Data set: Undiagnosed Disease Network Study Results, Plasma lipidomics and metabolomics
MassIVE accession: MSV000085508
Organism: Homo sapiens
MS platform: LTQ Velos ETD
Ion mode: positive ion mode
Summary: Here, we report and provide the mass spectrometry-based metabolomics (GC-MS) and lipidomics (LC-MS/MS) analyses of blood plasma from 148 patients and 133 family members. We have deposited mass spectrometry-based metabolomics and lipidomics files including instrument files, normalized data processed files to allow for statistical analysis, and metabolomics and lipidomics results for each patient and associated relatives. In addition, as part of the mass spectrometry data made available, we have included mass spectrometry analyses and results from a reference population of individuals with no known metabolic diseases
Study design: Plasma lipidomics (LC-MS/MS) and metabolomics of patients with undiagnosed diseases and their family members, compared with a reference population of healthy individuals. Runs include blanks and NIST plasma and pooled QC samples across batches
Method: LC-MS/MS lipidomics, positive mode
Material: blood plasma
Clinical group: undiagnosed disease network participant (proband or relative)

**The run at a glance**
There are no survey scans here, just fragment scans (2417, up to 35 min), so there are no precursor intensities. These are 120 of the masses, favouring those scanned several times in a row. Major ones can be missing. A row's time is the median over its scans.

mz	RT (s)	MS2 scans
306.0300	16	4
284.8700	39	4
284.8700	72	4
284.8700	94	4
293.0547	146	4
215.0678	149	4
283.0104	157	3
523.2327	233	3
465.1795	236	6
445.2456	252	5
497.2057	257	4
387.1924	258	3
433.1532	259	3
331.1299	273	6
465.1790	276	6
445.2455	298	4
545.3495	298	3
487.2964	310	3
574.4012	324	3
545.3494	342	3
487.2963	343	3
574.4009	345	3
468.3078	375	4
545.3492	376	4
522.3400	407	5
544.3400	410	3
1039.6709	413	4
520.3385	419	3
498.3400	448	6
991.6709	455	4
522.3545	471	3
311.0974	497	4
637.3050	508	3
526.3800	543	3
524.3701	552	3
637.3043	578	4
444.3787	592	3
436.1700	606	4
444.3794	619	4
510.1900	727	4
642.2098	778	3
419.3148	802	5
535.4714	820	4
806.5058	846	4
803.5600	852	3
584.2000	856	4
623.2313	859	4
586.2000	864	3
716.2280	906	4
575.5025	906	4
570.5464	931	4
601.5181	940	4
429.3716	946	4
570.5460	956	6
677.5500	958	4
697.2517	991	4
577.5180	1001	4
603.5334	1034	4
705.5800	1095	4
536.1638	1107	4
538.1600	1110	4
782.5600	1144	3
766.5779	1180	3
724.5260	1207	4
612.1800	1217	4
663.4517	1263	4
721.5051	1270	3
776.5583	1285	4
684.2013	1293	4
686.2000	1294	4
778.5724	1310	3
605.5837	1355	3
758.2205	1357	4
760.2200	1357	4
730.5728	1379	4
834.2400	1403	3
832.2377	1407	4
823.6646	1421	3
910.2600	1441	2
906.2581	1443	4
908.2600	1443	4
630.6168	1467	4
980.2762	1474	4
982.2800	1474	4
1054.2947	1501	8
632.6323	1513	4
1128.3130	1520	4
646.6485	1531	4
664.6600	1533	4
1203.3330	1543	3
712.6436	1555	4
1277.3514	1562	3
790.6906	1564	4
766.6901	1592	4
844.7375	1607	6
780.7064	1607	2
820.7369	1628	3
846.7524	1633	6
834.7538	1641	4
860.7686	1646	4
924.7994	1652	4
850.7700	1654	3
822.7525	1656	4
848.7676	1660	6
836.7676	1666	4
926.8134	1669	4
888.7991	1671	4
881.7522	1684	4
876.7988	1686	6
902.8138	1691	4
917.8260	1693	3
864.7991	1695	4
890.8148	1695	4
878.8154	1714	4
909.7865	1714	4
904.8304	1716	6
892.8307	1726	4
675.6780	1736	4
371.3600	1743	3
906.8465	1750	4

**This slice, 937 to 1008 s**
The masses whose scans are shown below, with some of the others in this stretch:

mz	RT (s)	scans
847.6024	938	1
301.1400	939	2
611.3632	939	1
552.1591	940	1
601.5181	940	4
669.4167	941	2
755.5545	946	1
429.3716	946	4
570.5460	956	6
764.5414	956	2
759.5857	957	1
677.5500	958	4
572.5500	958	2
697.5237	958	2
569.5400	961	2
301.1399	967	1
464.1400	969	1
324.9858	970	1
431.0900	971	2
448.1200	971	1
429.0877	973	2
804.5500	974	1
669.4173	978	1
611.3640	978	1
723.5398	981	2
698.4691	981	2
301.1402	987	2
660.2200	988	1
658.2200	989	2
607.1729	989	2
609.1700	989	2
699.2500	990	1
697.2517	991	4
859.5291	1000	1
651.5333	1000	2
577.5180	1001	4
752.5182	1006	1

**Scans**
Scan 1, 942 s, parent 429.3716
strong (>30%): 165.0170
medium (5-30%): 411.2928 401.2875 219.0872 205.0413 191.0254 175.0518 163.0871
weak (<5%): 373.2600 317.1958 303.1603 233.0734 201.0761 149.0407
Composition C29H49O2+; not identified further. A better scan would help confirm this. Some main peaks are unassigned, so the spectrum may be mixed.

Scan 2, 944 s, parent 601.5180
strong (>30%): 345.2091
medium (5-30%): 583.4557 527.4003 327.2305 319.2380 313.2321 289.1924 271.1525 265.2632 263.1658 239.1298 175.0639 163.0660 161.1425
Composition C39H69O4+; not identified further. A better scan would help confirm this. Some main peaks are unassigned, so the spectrum may be mixed.

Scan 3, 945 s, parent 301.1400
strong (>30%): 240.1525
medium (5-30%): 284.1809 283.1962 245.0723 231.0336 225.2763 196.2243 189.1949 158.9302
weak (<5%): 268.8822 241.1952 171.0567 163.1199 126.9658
Best ion formula, uncertain: C16H22NaO4+. A better scan would help confirm this.

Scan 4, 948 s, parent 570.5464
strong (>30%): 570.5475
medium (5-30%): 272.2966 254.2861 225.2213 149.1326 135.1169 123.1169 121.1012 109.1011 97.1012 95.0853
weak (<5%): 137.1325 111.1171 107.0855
Fragments with one fitting formula: 149.1326 C11H17+, 137.1325 C10H17+, 135.1169 C10H15+, 123.1169 C9H15+, 121.1012 C9H13+, 111.1171 C8H15+, 109.1011 C8H13+, 107.0855 C8H11+, 97.1012 C7H13+, 95.0853 C7H11+.

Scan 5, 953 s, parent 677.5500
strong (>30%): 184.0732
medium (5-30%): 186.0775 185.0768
Likely inorganic or metal-containing ion. A better scan would help confirm this.

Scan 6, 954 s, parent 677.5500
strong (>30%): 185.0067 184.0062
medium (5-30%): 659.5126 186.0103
Likely inorganic or metal-containing ion. A better scan would help confirm this.

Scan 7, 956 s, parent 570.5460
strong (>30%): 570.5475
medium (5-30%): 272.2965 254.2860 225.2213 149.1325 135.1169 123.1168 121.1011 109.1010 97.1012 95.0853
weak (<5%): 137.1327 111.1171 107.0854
Fragments with one fitting formula: 149.1325 C11H17+, 137.1327 C10H17+, 135.1169 C10H15+, 123.1168 C9H15+, 121.1011 C9H13+, 111.1171 C8H15+, 109.1010 C8H13+, 107.0854 C8H11+, 97.1012 C7H13+, 95.0853 C7H11+.

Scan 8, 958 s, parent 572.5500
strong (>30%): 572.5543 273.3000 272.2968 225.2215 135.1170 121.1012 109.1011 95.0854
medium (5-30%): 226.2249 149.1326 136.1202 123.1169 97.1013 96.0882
Fragments with one fitting formula: 149.1326 C11H17+, 135.1170 C10H15+, 123.1169 C9H15+, 121.1012 C9H13+, 109.1011 C8H13+, 97.1013 C7H13+, 95.0854 C7H11+.

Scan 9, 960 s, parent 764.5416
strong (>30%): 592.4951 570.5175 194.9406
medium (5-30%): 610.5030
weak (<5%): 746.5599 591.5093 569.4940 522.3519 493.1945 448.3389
Best ion formula, uncertain: C40H79NO10P+. A better scan would help confirm this.
Peak assignments:
592.4951 C36H66NO5+
610.5030 C36H68NO6+ (loss of C4H11O4P)

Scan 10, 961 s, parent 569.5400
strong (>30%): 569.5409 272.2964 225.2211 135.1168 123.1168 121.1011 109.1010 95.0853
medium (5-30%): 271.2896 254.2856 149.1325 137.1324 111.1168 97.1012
Fragments with one fitting formula: 149.1325 C11H17+, 137.1324 C10H17+, 135.1168 C10H15+, 123.1168 C9H15+, 121.1011 C9H13+, 111.1168 C8H15+, 109.1010 C8H13+, 97.1012 C7H13+, 95.0853 C7H11+.

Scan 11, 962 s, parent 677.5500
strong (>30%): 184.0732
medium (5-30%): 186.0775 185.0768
Likely inorganic or metal-containing ion. A better scan would help confirm this.

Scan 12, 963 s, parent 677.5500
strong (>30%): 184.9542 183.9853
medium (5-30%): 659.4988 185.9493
Likely inorganic or metal-containing ion.

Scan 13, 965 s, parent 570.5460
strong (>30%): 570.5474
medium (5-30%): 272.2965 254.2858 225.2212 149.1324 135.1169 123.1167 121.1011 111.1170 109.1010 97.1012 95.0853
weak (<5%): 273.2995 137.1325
Fragments with one fitting formula: 149.1324 C11H17+, 137.1325 C10H17+, 135.1169 C10H15+, 123.1167 C9H15+, 121.1011 C9H13+, 111.1170 C8H15+, 109.1010 C8H13+, 97.1012 C7H13+, 95.0853 C7H11+.

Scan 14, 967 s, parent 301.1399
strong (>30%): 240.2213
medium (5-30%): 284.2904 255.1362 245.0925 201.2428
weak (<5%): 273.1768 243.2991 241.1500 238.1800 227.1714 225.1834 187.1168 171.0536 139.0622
Composition C16H22NaO4+; not identified further. This ion alone may not settle the call.

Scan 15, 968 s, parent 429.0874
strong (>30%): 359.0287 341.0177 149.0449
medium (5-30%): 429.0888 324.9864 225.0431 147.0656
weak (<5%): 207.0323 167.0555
Likely siloxane background ion.

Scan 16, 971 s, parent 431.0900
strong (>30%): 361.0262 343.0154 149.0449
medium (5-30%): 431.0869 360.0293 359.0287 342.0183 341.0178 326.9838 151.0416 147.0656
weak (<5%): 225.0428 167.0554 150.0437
Likely inorganic or metal-containing ion. A better scan would help confirm this.

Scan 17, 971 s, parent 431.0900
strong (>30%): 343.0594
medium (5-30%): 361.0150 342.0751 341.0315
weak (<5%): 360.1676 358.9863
Likely inorganic or metal-containing ion. A better scan would help confirm this.

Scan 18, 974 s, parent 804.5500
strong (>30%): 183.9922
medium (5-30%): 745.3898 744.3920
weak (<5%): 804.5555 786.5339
Best ion formula, uncertain: C46H79NO8P+. A better scan would help confirm this.
Peak assignments:
183.9922 C7H5O4P+•
804.5555 precursor

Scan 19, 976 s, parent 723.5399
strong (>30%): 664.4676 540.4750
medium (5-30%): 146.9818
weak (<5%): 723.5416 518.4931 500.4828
A weak lead: SM 34:2;O2, C39H77N2O6P, [M+Na]+.
Peak assignments:
146.9818 C2H5NaO4P+
540.4750 C34H63NNaO2+ (loss of C5H14NO4P)
664.4676 C36H68NNaO6P+ (loss of C3H9N)
723.5416 precursor

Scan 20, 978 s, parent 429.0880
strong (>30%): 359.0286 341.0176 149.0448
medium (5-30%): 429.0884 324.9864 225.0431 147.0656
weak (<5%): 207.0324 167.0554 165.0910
Likely siloxane background ion.

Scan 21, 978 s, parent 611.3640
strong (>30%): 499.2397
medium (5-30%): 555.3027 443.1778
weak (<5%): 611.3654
Best ion formula, uncertain: C40H52O3P+. Class: Benzene and substituted derivatives.
Peak assignments:
443.1778 C28H28O3P+ (loss of C12H24)
499.2397 C32H36O3P+ (loss of C8H16)
555.3027 C36H44O3P+ (loss of C4H8)
611.3654 precursor
Ranked candidates for C40H51O3P [M+H]+:
CC(C)(C)c1ccc(OP(Oc2ccc(-c3ccccc3)cc2)Oc2ccc(C(C)(C)C)cc2C(C)(C)C)c(C(C)(C)C)c1 (in silico) (10%)
other (90%)

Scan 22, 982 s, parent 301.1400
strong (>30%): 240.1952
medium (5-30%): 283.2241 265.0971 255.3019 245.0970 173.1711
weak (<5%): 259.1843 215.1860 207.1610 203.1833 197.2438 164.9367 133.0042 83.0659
Composition C16H22NaO4+; not identified further. This ion alone may not settle the call.

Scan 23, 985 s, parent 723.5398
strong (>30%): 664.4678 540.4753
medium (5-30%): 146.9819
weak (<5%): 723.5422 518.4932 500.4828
A weak lead: SM 34:2;O2, C39H77N2O6P, [M+Na]+.
Peak assignments:
146.9819 C2H5NaO4P+
664.4678 C36H68NNaO6P+ (loss of C3H9N)
723.5422 precursor

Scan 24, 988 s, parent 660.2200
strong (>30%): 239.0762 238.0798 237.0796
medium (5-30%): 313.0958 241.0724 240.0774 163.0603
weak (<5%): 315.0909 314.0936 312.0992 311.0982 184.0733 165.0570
Fragments with one fitting formula: 163.0603 C6H11O5+. Tentative formulas, best first: C31H38N3O11S+, score 0.15.

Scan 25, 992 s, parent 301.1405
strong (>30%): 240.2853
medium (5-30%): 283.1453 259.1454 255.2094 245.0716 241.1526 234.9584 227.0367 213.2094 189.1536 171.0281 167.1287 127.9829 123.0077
Composition C16H22NaO4+; not identified further. This ion alone may not settle the call.

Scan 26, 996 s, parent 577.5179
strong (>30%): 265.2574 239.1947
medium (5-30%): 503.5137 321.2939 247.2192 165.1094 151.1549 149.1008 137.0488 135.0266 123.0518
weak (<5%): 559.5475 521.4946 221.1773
Composition C37H69O4+; not identified further. A better scan would help confirm this. Some main peaks are unassigned, so the spectrum may be mixed.

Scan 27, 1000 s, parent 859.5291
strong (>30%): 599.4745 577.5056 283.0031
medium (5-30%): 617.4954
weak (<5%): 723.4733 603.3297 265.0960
A weak lead: PI 36:4, C45H79O13P, [M+H]+. A better scan would help confirm this.
Peak assignments:
577.5056 C33H69O7+

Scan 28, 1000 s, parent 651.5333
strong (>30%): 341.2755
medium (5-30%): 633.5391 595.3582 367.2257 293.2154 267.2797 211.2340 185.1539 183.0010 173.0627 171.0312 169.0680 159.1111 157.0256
Best ion formula, uncertain: C43H71O4+. A better scan would help confirm this. Some main peaks are unassigned, so the spectrum may be mixed.

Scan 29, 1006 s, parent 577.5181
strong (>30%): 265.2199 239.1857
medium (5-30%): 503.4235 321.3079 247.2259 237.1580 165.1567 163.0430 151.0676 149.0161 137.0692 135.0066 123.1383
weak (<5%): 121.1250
Composition C37H69O4+; not identified further. A better scan would help confirm this. Some main peaks are unassigned, so the spectrum may be mixed.

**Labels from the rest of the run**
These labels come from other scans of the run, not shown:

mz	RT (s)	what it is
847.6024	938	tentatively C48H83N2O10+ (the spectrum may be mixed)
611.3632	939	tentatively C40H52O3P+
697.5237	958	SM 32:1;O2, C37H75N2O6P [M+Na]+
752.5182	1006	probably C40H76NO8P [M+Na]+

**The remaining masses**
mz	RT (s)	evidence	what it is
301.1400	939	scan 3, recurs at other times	tentatively C16H22NaO4+ (perhaps background, or a peak's tail)
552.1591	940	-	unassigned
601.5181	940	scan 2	probably C39H69O4+ (the spectrum may be mixed)
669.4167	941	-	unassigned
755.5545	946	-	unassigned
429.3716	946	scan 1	probably C29H49O2+ (the spectrum may be mixed)
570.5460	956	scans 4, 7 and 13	unassigned
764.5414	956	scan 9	tentatively C40H79NO10P+
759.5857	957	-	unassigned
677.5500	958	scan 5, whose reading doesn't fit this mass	unassigned
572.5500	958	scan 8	unassigned
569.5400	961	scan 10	unassigned
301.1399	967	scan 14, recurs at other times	probably C16H22NaO4+ (perhaps background, or a peak's tail)
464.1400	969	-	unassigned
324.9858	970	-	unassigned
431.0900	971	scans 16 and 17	probably an inorganic or metal-containing ion
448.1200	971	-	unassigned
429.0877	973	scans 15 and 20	probably a siloxane background ion
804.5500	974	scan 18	tentatively C46H79NO8P+
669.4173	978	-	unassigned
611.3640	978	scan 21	tentatively C40H52O3P+
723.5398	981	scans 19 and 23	tentatively SM 34:2;O2, C39H77N2O6P [M+Na]+
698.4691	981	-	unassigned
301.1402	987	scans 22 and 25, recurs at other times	probably C16H22NaO4+ (perhaps background, or a peak's tail)
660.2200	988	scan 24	unassigned
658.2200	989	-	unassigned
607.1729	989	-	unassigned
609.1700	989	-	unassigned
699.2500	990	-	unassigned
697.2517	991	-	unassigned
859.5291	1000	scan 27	tentatively PI 36:4, C45H79O13P [M+H]+
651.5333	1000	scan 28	tentatively C43H71O4+ (the spectrum may be mixed)
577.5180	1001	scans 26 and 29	probably C37H69O4+ (the spectrum may be mixed)